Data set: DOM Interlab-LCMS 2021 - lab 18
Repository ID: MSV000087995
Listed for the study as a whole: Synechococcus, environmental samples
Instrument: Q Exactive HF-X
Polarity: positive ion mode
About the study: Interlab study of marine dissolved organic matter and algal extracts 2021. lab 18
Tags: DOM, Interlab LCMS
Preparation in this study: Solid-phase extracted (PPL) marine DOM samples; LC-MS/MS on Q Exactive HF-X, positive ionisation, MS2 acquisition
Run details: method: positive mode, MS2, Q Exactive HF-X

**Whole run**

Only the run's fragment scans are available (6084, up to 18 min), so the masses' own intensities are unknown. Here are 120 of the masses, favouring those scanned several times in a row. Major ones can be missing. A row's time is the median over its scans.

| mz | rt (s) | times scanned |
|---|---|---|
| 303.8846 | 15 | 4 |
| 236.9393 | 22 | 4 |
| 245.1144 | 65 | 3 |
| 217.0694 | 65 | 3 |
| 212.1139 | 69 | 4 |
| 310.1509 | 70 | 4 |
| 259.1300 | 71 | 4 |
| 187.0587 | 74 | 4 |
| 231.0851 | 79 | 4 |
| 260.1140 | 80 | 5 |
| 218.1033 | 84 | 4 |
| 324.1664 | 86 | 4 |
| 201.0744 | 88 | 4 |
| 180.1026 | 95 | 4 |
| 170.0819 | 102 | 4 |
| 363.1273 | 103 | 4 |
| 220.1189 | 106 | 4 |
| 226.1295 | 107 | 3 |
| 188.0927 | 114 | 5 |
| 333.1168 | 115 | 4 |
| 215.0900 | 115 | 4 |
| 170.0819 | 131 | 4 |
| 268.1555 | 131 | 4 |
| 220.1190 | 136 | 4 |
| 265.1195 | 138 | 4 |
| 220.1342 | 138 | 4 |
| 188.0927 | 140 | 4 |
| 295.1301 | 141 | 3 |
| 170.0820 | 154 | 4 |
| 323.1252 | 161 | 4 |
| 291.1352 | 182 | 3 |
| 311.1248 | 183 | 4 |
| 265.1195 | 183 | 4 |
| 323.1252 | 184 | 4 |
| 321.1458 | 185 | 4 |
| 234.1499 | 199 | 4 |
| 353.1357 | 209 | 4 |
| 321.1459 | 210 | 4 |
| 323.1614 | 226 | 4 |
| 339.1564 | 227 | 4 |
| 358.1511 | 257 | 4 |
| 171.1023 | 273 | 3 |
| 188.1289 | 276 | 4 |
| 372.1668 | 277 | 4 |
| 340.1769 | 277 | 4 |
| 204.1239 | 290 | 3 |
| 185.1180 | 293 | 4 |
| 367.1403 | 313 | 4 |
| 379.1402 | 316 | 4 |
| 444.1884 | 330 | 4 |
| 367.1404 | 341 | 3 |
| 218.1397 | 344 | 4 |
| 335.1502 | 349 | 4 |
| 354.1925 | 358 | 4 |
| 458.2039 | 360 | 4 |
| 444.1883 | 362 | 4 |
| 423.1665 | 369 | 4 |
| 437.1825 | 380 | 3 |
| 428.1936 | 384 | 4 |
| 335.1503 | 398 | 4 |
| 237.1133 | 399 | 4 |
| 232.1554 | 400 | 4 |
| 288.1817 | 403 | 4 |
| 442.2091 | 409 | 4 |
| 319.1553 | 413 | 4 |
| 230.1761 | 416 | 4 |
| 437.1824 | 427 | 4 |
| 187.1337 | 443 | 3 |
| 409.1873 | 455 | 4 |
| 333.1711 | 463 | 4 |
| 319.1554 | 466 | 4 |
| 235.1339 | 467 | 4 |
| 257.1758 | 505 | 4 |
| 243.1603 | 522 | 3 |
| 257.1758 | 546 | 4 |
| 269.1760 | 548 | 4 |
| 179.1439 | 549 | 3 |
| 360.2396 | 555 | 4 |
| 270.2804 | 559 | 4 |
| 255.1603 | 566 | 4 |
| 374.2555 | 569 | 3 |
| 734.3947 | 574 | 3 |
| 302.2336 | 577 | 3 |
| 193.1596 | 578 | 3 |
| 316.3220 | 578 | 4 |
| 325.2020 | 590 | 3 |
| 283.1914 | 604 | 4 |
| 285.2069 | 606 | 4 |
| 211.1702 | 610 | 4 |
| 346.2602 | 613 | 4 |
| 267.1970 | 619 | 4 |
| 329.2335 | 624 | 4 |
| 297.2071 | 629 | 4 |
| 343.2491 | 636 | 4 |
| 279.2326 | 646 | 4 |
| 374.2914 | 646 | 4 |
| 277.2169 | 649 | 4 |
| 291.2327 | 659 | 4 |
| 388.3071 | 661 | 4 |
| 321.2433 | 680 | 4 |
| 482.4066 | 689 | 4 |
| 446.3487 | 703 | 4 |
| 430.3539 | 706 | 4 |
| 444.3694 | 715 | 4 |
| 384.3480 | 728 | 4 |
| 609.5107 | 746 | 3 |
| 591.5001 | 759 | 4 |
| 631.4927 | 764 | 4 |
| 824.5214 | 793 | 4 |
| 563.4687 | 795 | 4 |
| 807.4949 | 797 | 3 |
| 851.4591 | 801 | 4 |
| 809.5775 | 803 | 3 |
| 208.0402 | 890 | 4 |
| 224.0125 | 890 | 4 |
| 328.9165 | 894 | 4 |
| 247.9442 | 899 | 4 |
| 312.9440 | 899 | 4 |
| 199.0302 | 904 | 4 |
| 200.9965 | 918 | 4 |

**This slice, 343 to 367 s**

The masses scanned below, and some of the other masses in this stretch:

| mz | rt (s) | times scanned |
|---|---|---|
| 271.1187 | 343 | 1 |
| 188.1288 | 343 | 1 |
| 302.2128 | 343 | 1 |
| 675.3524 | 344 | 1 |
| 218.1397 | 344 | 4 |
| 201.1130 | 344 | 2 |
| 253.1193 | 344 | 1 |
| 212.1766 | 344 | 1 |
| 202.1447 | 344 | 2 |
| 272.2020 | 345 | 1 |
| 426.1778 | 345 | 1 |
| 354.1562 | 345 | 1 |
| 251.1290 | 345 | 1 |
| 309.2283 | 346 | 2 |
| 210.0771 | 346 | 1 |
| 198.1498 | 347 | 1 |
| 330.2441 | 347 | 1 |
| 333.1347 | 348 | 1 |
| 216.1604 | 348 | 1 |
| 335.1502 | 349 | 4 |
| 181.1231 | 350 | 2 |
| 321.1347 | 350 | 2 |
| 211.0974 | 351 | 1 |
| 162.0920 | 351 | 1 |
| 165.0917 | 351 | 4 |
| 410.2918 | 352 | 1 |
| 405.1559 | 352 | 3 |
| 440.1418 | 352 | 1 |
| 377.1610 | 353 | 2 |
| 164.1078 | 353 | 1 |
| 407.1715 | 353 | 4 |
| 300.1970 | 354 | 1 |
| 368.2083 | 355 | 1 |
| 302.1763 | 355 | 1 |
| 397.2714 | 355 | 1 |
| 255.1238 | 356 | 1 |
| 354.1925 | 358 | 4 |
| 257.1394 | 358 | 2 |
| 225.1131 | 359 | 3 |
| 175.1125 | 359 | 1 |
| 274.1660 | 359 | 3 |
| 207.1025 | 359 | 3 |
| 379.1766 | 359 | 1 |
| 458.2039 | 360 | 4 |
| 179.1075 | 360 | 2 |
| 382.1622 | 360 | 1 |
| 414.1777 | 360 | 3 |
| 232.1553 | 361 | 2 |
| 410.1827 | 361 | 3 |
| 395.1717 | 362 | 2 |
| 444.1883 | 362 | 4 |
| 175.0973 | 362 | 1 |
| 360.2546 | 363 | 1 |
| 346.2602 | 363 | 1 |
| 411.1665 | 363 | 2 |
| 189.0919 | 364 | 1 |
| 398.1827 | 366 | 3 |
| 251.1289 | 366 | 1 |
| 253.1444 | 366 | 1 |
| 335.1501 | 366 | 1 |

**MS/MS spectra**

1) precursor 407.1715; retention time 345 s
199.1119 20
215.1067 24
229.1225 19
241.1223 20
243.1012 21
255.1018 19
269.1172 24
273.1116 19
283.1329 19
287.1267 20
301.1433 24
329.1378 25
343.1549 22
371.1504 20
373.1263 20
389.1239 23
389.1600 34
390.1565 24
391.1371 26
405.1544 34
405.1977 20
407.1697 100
C21H27O8+; most likely C21H26O8 as [M+H]+. No structure assigned. Confidence 0.92.
Fragment ions:
  199.1119: C14H15O+
  215.1067: C14H15O2+
  229.1225: C15H17O2+
  241.1223: C16H17O2+
  243.1012: C15H15O3+
  255.1018: C16H15O3+
  269.1172: C17H17O3+
  273.1116: C16H17O4+
  283.1329: C18H19O3+
  301.1433: C18H21O4+
  329.1378: C19H21O5+ (C2H6O3 lost)
  343.1549: C20H23O5+ (CH2O2 + H2O lost)
  371.1504: C21H23O6+ (2 H2O lost)
  389.1600: C21H25O7+ (H2O lost)
  407.1697: precursor
Chance of each structure for C21H26O8 [M+H]+:
  Ailantinol A, COC(=O)C(C)C1CC(=O)OC2CC3C(C)=CC(=O)C(O)C3(C)C3C(=O)OCC213, p=0.10
  C=C1C(O)C2(O)OCC34C(CC5C(C)=CC(=O)C(O)C5(C)C23)OC(=O)C(OC)C14, p=0.05
  not listed, p=0.85

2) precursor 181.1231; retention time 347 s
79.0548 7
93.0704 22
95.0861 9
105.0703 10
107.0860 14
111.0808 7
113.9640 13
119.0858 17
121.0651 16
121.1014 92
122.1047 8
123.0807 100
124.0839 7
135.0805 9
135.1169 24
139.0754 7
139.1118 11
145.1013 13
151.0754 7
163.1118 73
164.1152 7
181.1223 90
The ion is C11H17O2+. Confidence 1.00.
Fragment ions:
  79.0548: C6H7+
  93.0704: C7H9+ (C4H8O2 lost)
  95.0861: C7H11+ (C4H6O2 lost)
  105.0703: C8H9+ (C3H8O2 lost)
  107.0860: C8H11+ (C3H6O2 lost)
  111.0808: C7H11O+ (C4H6O lost)
  119.0858: C9H11+ (C2H6O2 lost)
  121.0651: C8H9O+ (C3H8O lost)
  121.1014: C9H13+ (C2H4O2 lost)
  123.0807: C8H11O+ (C3H6O lost)
  135.0805: C9H11O+ (C2H6O lost)
  135.1169: C10H15+ (CH2O2 lost)
  139.0754: C8H11O2+ (C3H6 lost)
  139.1118: C9H15O+ (C2H2O lost)
  145.1013: C11H13+ (2 H2O lost)
  151.0754: C9H11O2+ (C2H6 lost)
  163.1118: C11H15O+ (H2O lost)
  181.1223: precursor

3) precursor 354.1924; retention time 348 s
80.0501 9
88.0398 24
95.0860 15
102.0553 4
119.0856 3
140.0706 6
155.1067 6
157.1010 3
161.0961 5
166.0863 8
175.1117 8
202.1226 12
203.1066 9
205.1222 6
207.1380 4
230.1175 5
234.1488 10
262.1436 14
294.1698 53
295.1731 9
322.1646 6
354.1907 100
C18H28NO6+; most likely C18H27NO6 as [M+H]+. No structure assigned. Confidence 0.97.
Fragment ions:
  80.0501: C5H6N+
  88.0398: C3H6NO2+
  95.0860: C7H11+
  102.0553: C4H8NO2+
  119.0856: C9H11+
  140.0706: C7H10NO2+
  155.1067: C9H15O2+
  157.1010: C12H13+
  161.0961: C11H13O+
  166.0863: C9H12NO2+
  175.1117: C12H15O+
  202.1226: C13H16NO+
  203.1066: C13H15O2+
  205.1222: C13H17O2+
  207.1380: C13H19O2+
  234.1488: C14H20NO2+
  262.1436: C15H20NO3+ (C3H8O3 lost)
  294.1698: C16H24NO4+ (C2H4O2 lost)
  322.1646: C17H24NO5+ (CH4O lost)
  354.1907: precursor
Chance of each structure for C18H27NO6 [M+H]+:
  COC(=O)CC1C(C(C)=CC=CC(C)C(=O)OC)CNC1C(=O)OC (in silico), p=0.14
  not listed, p=0.86

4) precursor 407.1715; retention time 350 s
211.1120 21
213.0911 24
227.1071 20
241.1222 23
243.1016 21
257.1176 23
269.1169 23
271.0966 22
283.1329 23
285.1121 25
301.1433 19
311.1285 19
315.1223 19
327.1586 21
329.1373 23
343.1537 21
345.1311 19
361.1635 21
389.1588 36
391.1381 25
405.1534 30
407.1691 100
Tentative composition C21H27O8+. Confidence 0.89.
Fragment ions:
  211.1120: C15H15O+
  213.0911: C14H13O2+
  227.1071: C15H15O2+
  241.1222: C16H17O2+
  243.1016: C15H15O3+
  257.1176: C16H17O3+
  269.1169: C17H17O3+
  271.0966: C16H15O4+
  283.1329: C18H19O3+
  285.1121: C17H17O4+
  301.1433: C18H21O4+
  311.1285: C19H19O4+
  315.1223: C18H19O5+ (C3H8O3 lost)
  327.1586: C20H23O4+ (CH4O4 lost)
  343.1537: C20H23O5+ (CH2O2 + H2O lost)
  389.1588: C21H25O7+ (H2O lost)
  391.1381: C20H23O8+ (CH4 lost)
  407.1691: precursor

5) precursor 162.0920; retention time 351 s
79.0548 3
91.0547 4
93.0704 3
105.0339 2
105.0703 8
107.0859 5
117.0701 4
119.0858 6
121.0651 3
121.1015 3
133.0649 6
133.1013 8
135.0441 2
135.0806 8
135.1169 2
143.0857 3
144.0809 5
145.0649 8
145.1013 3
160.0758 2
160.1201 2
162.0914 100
The ion is C10H12NO+. Confidence 0.99.
Fragment ions:
  79.0548: C6H7+ (C4H5NO lost)
  91.0547: C7H7+ (C3H5NO lost)
  93.0704: C7H9+ (C3H3NO lost)
  105.0339: C7H5O+ (C3H7N lost)
  105.0703: C8H9+ (C2H3NO lost)
  107.0859: C8H11+ (C2HNO lost)
  117.0701: C9H9+ (CH3NO lost)
  119.0858: C9H11+ (HNCO lost)
  121.0651: C8H9O+ (C2H3N lost)
  133.0649: C9H9O+ (CH3N lost)
  135.0806: C9H11O+ (HCN lost)
  144.0809: C10H10N+ (H2O lost)
  145.0649: C10H9O+ (NH3 lost)
  162.0914: precursor

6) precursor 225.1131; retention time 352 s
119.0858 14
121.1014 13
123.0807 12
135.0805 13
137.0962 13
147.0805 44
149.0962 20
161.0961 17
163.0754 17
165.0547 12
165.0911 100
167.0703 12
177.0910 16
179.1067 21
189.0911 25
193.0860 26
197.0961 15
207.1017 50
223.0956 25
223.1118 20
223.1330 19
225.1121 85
The ion is C12H17O4+. Confidence 1.00.
Fragment ions:
  119.0858: C9H11+
  121.1014: C9H13+
  123.0807: C8H11O+
  135.0805: C9H11O+ (C3H6O3 lost)
  137.0962: C9H13O+ (C3H4O3 lost)
  147.0805: C10H11O+ (C2H6O3 lost)
  149.0962: C10H13O+ (C2H4O3 lost)
  161.0961: C11H13O+ (CH2O2 + H2O lost)
  163.0754: C10H11O2+ (C2H6O2 lost)
  165.0547: C9H9O3+ (C3H8O lost)
  165.0911: C10H13O2+ (C2H4O2 lost)
  167.0703: C9H11O3+ (C3H6O lost)
  177.0910: C11H13O2+ (CH4O2 lost)
  179.1067: C11H15O2+ (CH2O2 lost)
  189.0911: C12H13O2+ (2 H2O lost)
  193.0860: C11H13O3+ (CH4O lost)
  207.1017: C12H15O3+ (H2O lost)
  225.1121: precursor

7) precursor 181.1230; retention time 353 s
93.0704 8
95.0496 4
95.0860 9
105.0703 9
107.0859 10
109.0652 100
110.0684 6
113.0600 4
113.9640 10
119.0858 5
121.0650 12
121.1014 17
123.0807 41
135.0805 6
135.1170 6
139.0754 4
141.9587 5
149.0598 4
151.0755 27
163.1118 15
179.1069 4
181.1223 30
The ion is C11H17O2+. Confidence 1.00.
Fragment ions:
  93.0704: C7H9+ (C4H8O2 lost)
  95.0496: C6H7O+ (C5H10O lost)
  95.0860: C7H11+ (C4H6O2 lost)
  105.0703: C8H9+ (C3H8O2 lost)
  107.0859: C8H11+ (C3H6O2 lost)
  109.0652: C7H9O+ (C4H8O lost)
  113.0600: C6H9O2+ (C5H8 lost)
  119.0858: C9H11+ (C2H6O2 lost)
  121.0650: C8H9O+ (C3H8O lost)
  121.1014: C9H13+ (C2H4O2 lost)
  123.0807: C8H11O+ (C3H6O lost)
  135.0805: C9H11O+ (C2H6O lost)
  135.1170: C10H15+ (CH2O2 lost)
  139.0754: C8H11O2+ (C3H6 lost)
  151.0755: C9H11O2+ (C2H6 lost)
  163.1118: C11H15O+ (H2O lost)
  181.1223: precursor

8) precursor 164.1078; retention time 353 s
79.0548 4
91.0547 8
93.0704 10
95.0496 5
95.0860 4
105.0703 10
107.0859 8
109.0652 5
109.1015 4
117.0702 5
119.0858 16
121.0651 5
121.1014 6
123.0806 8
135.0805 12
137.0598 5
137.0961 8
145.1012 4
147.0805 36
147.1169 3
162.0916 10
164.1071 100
The ion is C10H14NO+. Confidence 0.99.
Fragment ions:
  79.0548: C6H7+ (C4H7NO lost)
  91.0547: C7H7+ (C3H7NO lost)
  93.0704: C7H9+ (C3H5NO lost)
  95.0496: C6H7O+ (C4H7N lost)
  95.0860: C7H11+ (C3H3NO lost)
  105.0703: C8H9+ (C2H5NO lost)
  107.0859: C8H11+ (C2H3NO lost)
  109.0652: C7H9O+ (C3H5N lost)
  109.1015: C8H13+ (C2HNO lost)
  117.0702: C9H9+ (CH5NO lost)
  119.0858: C9H11+ (CH3NO lost)
  121.0651: C8H9O+ (C2H5N lost)
  121.1014: C9H13+ (HNCO lost)
  123.0806: C8H11O+ (C2H3N lost)
  135.0805: C9H11O+ (CH3N lost)
  137.0961: C9H13O+ (HCN lost)
  147.0805: C10H11O+ (NH3 lost)
  164.1071: precursor

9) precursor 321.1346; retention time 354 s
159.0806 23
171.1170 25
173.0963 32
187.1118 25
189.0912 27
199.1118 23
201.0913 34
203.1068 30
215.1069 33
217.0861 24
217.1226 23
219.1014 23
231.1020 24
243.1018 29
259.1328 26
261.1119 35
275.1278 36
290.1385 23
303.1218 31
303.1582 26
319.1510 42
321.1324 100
C17H21O6+; most likely C17H20O6 as [M+H]+. No structure assigned. Confidence 0.96.
Fragment ions:
  159.0806: C11H11O+
  171.1170: C13H15+
  173.0963: C12H13O+
  187.1118: C13H15O+
  189.0912: C12H13O2+
  199.1118: C14H15O+
  201.0913: C13H13O2+
  203.1068: C13H15O2+
  215.1069: C14H15O2+
  217.0861: C13H13O3+
  217.1226: C14H17O2+
  219.1014: C13H15O3+
  231.1020: C14H15O3+ (C3H6O3 lost)
  243.1018: C15H15O3+ (C2H6O3 lost)
  259.1328: C16H19O3+ (CH2O3 lost)
  261.1119: C15H17O4+ (C2H4O2 lost)
  275.1278: C16H19O4+ (CH2O2 lost)
  321.1324: precursor

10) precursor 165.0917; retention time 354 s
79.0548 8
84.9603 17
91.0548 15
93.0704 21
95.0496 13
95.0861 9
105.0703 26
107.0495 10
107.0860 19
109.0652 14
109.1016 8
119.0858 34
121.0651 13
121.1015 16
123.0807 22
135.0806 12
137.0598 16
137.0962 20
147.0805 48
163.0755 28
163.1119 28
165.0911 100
C10H13O2+; most likely C10H12O2 as [M+H]+. No structure assigned. Confidence 0.78.
Fragment ions:
  79.0548: C6H7+ (C4H6O2 lost)
  91.0548: C7H7+ (C3H6O2 lost)
  93.0704: C7H9+ (C3H4O2 lost)
  95.0496: C6H7O+ (C4H6O lost)
  95.0861: C7H11+ (C3H2O2 lost)
  105.0703: C8H9+ (C2H4O2 lost)
  107.0495: C7H7O+ (C3H6O lost)
  107.0860: C8H11+ (C2H2O2 lost)
  109.0652: C7H9O+ (C3H4O lost)
  109.1016: C8H13+ (C2O2 lost)
  119.0858: C9H11+ (CH2O2 lost)
  121.0651: C8H9O+ (C2H4O lost)
  121.1015: C9H13+ (CO2 lost)
  123.0807: C8H11O+ (C2H2O lost)
  135.0806: C9H11O+ (CH2O lost)
  137.0598: C8H9O2+ (C2H4 lost)
  137.0962: C9H13O+ (CO lost)
  147.0805: C10H11O+ (H2O lost)
  165.0911: precursor

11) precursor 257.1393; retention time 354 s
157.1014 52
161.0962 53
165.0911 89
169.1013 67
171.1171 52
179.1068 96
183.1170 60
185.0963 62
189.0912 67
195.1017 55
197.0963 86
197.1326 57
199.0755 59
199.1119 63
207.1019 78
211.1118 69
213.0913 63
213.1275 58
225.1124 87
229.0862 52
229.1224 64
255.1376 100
Tentative composition C13H21O5+.

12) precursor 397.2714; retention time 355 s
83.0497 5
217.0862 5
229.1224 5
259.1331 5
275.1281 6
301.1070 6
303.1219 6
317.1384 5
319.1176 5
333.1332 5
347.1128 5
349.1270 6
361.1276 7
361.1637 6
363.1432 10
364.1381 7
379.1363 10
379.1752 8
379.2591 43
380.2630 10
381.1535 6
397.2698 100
Tentative composition C21H37N2O5+.

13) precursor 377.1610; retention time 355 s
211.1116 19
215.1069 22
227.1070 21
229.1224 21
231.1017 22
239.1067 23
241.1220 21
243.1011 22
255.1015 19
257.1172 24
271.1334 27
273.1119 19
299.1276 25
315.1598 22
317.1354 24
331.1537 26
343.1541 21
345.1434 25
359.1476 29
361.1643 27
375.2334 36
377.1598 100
C20H25O7+; most likely C20H24O7 as [M+H]+. No structure assigned. Confidence 0.83.
Fragment ions:
  211.1116: C15H15O+
  215.1069: C14H15O2+
  227.1070: C15H15O2+
  229.1224: C15H17O2+
  231.1017: C14H15O3+
  239.1067: C16H15O2+
  241.1220: C16H17O2+
  243.1011: C15H15O3+
  255.1015: C16H15O3+
  257.1172: C16H17O3+
  271.1334: C17H19O3+
  273.1119: C16H17O4+
  299.1276: C18H19O4+ (C2H6O3 lost)
  315.1598: C19H23O4+ (CH2O3 lost)
  331.1537: C19H23O5+ (CH2O2 lost)
  377.1598: precursor

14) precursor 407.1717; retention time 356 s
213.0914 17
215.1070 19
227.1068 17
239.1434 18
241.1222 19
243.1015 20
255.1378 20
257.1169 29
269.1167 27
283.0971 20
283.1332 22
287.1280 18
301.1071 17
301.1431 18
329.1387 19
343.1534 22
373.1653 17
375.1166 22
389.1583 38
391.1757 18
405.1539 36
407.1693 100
C21H27O8+; most likely C21H26O8 as [M+H]+. No structure assigned. Confidence 0.93.
Fragment ions:
  213.0914: C14H13O2+
  215.1070: C14H15O2+
  227.1068: C15H15O2+
  239.1434: C17H19O+
  241.1222: C16H17O2+
  243.1015: C15H15O3+
  255.1378: C17H19O2+
  257.1169: C16H17O3+
  269.1167: C17H17O3+
  283.1332: C18H19O3+
  287.1280: C17H19O4+
  301.1071: C17H17O5+
  301.1431: C18H21O4+
  329.1387: C19H21O5+ (C2H6O3 lost)
  343.1534: C20H23O5+ (CH2O2 + H2O lost)
  407.1693: precursor
Chance of each structure for C21H26O8 [M+H]+:
  Ailantinol A, COC(=O)C(C)C1CC(=O)OC2CC3C(C)=CC(=O)C(O)C3(C)C3C(=O)OCC213, p=0.10
  not listed, p=0.90

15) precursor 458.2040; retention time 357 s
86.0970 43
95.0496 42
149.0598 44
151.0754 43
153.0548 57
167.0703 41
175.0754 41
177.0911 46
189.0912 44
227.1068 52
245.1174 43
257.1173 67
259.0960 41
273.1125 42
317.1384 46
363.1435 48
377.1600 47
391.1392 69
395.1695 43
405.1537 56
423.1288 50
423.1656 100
Tentative composition C21H32NO10+. Confidence 0.57.
Fragment ions:
  95.0496: C6H7O+
  149.0598: C9H9O2+
  151.0754: C9H11O2+
  153.0548: C8H9O3+
  167.0703: C9H11O3+
  175.0754: C11H11O2+
  177.0911: C11H13O2+
  189.0912: C12H13O2+
  227.1068: C15H15O2+
  245.1174: C15H17O3+
  317.1384: C18H21O5+
  363.1435: C19H23O7+
  377.1600: C20H25O7+
  391.1392: C20H23O8+
  395.1695: C20H27O8+ (CH5NO2 lost)
  405.1537: C21H25O8+ (2 H2O + NH3 lost)
  423.1656: C21H27O9+ (H2O + NH3 lost)

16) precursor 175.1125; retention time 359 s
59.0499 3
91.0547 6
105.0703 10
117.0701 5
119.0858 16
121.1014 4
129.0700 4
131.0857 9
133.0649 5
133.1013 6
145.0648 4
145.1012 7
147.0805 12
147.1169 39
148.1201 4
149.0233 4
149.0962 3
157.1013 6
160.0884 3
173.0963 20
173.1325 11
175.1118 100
The ion is C12H15O+. Confidence 1.00.
Fragment ions:
  59.0499: C3H7O+
  91.0547: C7H7+ (C5H8O lost)
  105.0703: C8H9+ (C4H6O lost)
  117.0701: C9H9+ (C3H6O lost)
  119.0858: C9H11+ (C3H4O lost)
  121.1014: C9H13+ (C3H2O lost)
  129.0700: C10H9+ (C2H6O lost)
  131.0857: C10H11+ (C2H4O lost)
  133.0649: C9H9O+ (C3H6 lost)
  133.1013: C10H13+ (C2H2O lost)
  145.0648: C10H9O+ (C2H6 lost)
  145.1012: C11H13+ (CH2O lost)
  147.0805: C10H11O+ (C2H4 lost)
  147.1169: C11H15+ (CO lost)
  149.0962: C10H13O+ (C2H2 lost)
  157.1013: C12H13+ (H2O lost)
  175.1118: precursor

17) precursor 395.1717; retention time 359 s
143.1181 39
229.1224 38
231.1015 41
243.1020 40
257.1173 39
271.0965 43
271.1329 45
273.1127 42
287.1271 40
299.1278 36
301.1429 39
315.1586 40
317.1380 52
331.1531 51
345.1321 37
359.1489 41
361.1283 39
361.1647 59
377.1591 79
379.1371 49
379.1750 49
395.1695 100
Tentative composition C20H27O8+. Confidence 0.88.
Fragment ions:
  229.1224: C15H17O2+
  231.1015: C14H15O3+
  243.1020: C15H15O3+
  257.1173: C16H17O3+
  271.1329: C17H19O3+
  273.1127: C16H17O4+
  299.1278: C18H19O4+
  301.1429: C18H21O4+ (C2H6O4 lost)
  315.1586: C19H23O4+ (CH4O4 lost)
  317.1380: C18H21O5+ (C2H6O3 lost)
  359.1489: C20H23O6+ (2 H2O lost)
  361.1283: C19H21O7+
  377.1591: C20H25O7+ (H2O lost)
  395.1695: precursor

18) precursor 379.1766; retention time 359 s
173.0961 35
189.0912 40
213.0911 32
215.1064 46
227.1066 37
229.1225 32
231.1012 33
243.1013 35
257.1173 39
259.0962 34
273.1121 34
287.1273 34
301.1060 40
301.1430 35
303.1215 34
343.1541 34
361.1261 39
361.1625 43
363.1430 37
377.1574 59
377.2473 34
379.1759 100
The ion is C20H27O7+. Confidence 0.98.
Fragment ions:
  173.0961: C12H13O+
  189.0912: C12H13O2+
  213.0911: C14H13O2+
  215.1064: C14H15O2+
  227.1066: C15H15O2+
  229.1225: C15H17O2+
  231.1012: C14H15O3+
  243.1013: C15H15O3+
  257.1173: C16H17O3+
  259.0962: C15H15O4+
  273.1121: C16H17O4+
  287.1273: C17H19O4+ (C3H8O3 lost)
  301.1430: C18H21O4+ (C2H6O3 lost)
  343.1541: C20H23O5+ (2 H2O lost)
  379.1759: precursor

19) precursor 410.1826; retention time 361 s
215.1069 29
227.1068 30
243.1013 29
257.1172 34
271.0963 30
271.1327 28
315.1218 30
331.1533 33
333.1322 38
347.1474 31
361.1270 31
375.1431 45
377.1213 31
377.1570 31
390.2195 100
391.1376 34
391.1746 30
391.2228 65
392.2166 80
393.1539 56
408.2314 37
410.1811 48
Tentative composition C20H28NO8+.

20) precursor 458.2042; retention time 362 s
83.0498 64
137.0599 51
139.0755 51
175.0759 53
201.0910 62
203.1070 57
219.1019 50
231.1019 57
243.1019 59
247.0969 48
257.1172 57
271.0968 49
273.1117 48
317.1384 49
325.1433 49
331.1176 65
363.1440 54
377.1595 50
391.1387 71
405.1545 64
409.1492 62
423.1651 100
Tentative composition C21H32NO10+. Confidence 0.64.
Fragment ions:
  83.0498: C5H7O+
  137.0599: C8H9O2+
  139.0755: C8H11O2+
  175.0759: C11H11O2+
  201.0910: C13H13O2+
  203.1070: C13H15O2+
  219.1019: C13H15O3+
  231.1019: C14H15O3+
  243.1019: C15H15O3+
  247.0969: C14H15O4+
  317.1384: C18H21O5+
  325.1433: C20H21O4+
  331.1176: C18H19O6+
  363.1440: C19H23O7+
  377.1595: C20H25O7+
  391.1387: C20H23O8+
  405.1545: C21H25O8+ (2 H2O + NH3 lost)
  409.1492: C20H25O9+
  423.1651: C21H27O9+ (H2O + NH3 lost)
Chance of each structure for C21H28O10 [M+NH4]+:
  Picrodendrin A, COC(CO)=C1CC2(OC1=O)C1OC1C1(O)C3C(=O)OC(C(OC)C21C)C3(O)C(C)C, p=0.38
  not listed, p=0.62

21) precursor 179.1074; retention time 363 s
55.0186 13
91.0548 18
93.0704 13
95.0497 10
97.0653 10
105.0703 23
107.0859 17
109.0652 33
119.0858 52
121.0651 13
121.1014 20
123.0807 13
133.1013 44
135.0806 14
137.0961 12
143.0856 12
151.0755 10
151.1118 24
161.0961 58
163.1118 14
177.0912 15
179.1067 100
The ion is C11H15O2+. Confidence 1.00.
Fragment ions:
  55.0186: C3H3O+
  91.0548: C7H7+ (C4H8O2 lost)
  93.0704: C7H9+ (C4H6O2 lost)
  95.0497: C6H7O+ (C5H8O lost)
  97.0653: C6H9O+ (C5H6O lost)
  105.0703: C8H9+ (C3H6O2 lost)
  107.0859: C8H11+ (C3H4O2 lost)
  109.0652: C7H9O+ (C4H6O lost)
  119.0858: C9H11+ (C2H4O2 lost)
  121.0651: C8H9O+ (C3H6O lost)
  121.1014: C9H13+ (C2H2O2 lost)
  123.0807: C8H11O+ (C3H4O lost)
  133.1013: C10H13+ (CH2O2 lost)
  135.0806: C9H11O+ (C2H4O lost)
  137.0961: C9H13O+ (C2H2O lost)
  143.0856: C11H11+ (2 H2O lost)
  151.0755: C9H11O2+ (C2H4 lost)
  151.1118: C10H15O+ (CO lost)
  161.0961: C11H13O+ (H2O lost)
  179.1067: precursor

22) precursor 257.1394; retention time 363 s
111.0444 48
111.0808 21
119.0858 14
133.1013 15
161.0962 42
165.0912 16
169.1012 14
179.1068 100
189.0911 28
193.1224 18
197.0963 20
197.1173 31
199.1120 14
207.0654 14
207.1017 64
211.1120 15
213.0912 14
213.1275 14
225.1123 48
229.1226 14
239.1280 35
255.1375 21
The ion is C13H21O5+. Confidence 0.99.
Fragment ions:
  111.0444: C6H7O2+
  111.0808: C7H11O+
  119.0858: C9H11+
  133.1013: C10H13+
  161.0962: C11H13O+
  165.0912: C10H13O2+ (C3H8O3 lost)
  179.1068: C11H15O2+ (C2H6O3 lost)
  189.0911: C12H13O2+
  193.1224: C12H17O2+ (CH2O2 + H2O lost)
  197.1173: C11H17O3+ (C2H4O2 lost)
  207.1017: C12H15O3+
  225.1123: C12H17O4+ (CH4O lost)
  239.1280: C13H19O4+ (H2O lost)

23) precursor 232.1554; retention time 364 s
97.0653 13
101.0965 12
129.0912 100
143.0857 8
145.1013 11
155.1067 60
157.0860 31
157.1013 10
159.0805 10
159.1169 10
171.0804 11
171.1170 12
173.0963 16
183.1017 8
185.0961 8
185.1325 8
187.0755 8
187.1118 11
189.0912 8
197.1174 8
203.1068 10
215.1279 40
C11H22NO4+; most likely C11H18O4 as [M+NH4]+. No structure assigned. Confidence 0.98.
Fragment ions:
  97.0653: C6H9O+
  101.0965: C6H13O+
  129.0912: C7H13O2+
  143.0857: C11H11+
  155.1067: C9H15O2+ (C2H7NO2 lost)
  157.0860: C8H13O3+ (C3H9NO lost)
  183.1017: C10H15O3+
  197.1174: C11H17O3+ (H2O + NH3 lost)
  215.1279: C11H19O4+ (NH3 lost)

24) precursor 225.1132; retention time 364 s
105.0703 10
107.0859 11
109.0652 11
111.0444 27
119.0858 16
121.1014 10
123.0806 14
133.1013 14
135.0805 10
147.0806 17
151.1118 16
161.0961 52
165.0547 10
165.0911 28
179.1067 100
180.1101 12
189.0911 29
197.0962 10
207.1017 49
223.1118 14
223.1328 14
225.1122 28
The ion is C12H17O4+. Confidence 1.00.
Fragment ions:
  105.0703: C8H9+
  107.0859: C8H11+
  109.0652: C7H9O+
  111.0444: C6H7O2+
  119.0858: C9H11+
  121.1014: C9H13+
  123.0806: C8H11O+
  133.1013: C10H13+ (C2H4O4 lost)
  135.0805: C9H11O+ (C3H6O3 lost)
  147.0806: C10H11O+ (C2H6O3 lost)
  151.1118: C10H15O+ (C2H2O3 lost)
  161.0961: C11H13O+ (CH2O2 + H2O lost)
  165.0547: C9H9O3+ (C3H8O lost)
  165.0911: C10H13O2+ (C2H4O2 lost)
  179.1067: C11H15O2+ (CH2O2 lost)
  189.0911: C12H13O2+ (2 H2O lost)
  207.1017: C12H15O3+ (H2O lost)
  225.1122: precursor

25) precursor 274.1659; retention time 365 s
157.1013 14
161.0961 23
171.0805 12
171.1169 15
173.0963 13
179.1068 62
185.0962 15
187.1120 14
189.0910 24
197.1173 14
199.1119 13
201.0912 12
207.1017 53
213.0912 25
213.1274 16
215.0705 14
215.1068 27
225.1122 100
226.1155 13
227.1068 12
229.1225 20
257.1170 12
C13H24NO5+; most likely C13H20O5 as [M+NH4]+. No structure assigned. Confidence 1.00.
Fragment ions:
  157.1013: C12H13+
  161.0961: C11H13O+
  171.0805: C12H11O+
  173.0963: C12H13O+
  179.1068: C11H15O2+
  185.0962: C13H13O+
  189.0910: C12H13O2+
  197.1173: C11H17O3+ (C2H7NO2 lost)
  207.1017: C12H15O3+
  225.1122: C12H17O4+

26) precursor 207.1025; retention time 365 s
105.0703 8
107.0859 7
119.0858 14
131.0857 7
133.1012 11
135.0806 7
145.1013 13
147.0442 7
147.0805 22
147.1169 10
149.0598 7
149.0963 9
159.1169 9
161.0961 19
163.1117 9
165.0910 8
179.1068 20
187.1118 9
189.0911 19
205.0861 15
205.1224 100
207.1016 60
The ion is C12H15O3+. Confidence 1.00.
Fragment ions:
  105.0703: C8H9+
  107.0859: C8H11+
  119.0858: C9H11+ (C3H4O3 lost)
  131.0857: C10H11+ (C2H4O3 lost)
  133.1012: C10H13+ (C2H2O3 lost)
  135.0806: C9H11O+ (C3H4O2 lost)
  145.1013: C11H13+ (CH2O3 lost)
  147.0442: C9H7O2+ (C3H8O lost)
  147.0805: C10H11O+ (C2H4O2 lost)
  149.0598: C9H9O2+ (C3H6O lost)
  149.0963: C10H13O+ (C2H2O2 lost)
  161.0961: C11H13O+ (CH2O2 lost)
  163.1117: C11H15O+ (CO2 lost)
  165.0910: C10H13O2+ (C2H2O lost)
  179.1068: C11H15O2+ (CO lost)
  189.0911: C12H13O2+ (H2O lost)
  207.1016: precursor

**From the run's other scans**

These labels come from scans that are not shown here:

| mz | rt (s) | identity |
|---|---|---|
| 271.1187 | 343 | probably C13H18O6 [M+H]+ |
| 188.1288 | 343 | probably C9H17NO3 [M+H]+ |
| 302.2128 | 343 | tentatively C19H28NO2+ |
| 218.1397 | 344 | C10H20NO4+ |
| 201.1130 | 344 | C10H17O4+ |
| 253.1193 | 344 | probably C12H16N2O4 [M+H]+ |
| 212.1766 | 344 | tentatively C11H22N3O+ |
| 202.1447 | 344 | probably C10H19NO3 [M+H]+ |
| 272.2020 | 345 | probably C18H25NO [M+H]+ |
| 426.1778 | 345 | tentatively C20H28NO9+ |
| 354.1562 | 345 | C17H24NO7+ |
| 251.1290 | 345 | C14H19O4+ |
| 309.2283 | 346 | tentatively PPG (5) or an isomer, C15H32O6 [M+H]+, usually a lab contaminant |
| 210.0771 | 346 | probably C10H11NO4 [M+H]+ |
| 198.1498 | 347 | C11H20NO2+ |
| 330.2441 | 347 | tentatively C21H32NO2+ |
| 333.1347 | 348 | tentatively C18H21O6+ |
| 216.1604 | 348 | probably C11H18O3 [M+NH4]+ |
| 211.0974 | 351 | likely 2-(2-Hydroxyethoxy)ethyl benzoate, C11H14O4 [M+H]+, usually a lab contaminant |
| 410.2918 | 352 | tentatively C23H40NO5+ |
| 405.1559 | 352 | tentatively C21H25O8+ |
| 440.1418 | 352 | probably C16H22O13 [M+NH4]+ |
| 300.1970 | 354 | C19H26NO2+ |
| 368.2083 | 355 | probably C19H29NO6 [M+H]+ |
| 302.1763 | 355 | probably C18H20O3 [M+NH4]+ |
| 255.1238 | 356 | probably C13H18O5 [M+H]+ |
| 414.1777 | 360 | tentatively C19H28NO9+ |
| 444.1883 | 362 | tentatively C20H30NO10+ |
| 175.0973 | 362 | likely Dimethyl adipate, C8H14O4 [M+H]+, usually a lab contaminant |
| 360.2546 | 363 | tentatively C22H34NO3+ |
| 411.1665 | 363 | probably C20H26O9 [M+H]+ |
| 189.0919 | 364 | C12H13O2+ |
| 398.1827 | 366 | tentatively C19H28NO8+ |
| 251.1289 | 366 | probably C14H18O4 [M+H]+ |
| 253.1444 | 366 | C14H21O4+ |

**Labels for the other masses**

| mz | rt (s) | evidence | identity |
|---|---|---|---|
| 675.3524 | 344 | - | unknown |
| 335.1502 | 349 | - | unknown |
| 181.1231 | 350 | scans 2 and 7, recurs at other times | C11H17O2+ (perhaps background, or a peak's tail) |
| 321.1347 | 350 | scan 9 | probably C17H20O6 [M+H]+ |
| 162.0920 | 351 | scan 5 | C10H12NO+ |
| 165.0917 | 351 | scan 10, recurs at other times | probably C10H12O2 [M+H]+ (perhaps background, or a peak's tail) |
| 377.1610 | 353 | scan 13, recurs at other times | probably C20H24O7 [M+H]+ (perhaps background, or a peak's tail) |
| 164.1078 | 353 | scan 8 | C10H14NO+ |
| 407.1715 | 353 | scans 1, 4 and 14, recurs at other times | probably C21H26O8 [M+H]+ (perhaps background, or a peak's tail) |
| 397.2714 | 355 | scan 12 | tentatively C21H37N2O5+ |
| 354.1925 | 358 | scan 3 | probably C18H27NO6 [M+H]+ |
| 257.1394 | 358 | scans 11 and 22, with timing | probably [M+H]+ of the molecule that gives 274.1660 (C13H20O5) |
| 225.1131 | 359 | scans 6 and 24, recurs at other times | C12H17O4+ (perhaps background, or a peak's tail) |
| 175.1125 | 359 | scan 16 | C12H15O+ |
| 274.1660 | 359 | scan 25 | probably C13H20O5 [M+NH4]+ |
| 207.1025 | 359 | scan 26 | C12H15O3+ |
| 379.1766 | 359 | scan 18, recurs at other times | C20H27O7+ (perhaps background, or a peak's tail) |
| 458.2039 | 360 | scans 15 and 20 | tentatively C21H32NO10+ |
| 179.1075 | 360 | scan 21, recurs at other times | C11H15O2+ (perhaps background, or a peak's tail) |
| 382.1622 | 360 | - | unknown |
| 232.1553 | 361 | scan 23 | probably C11H18O4 [M+NH4]+ |
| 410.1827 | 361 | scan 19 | tentatively C20H28NO8+ |
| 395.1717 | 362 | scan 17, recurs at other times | tentatively C20H27O8+ (perhaps background, or a peak's tail) |
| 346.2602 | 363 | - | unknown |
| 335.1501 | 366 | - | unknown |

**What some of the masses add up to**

- At 359 s, 2 masses probably come from one molecule, C13H20O5: 274.1660 [M+NH4]+ and 257.1394 [M+H]+.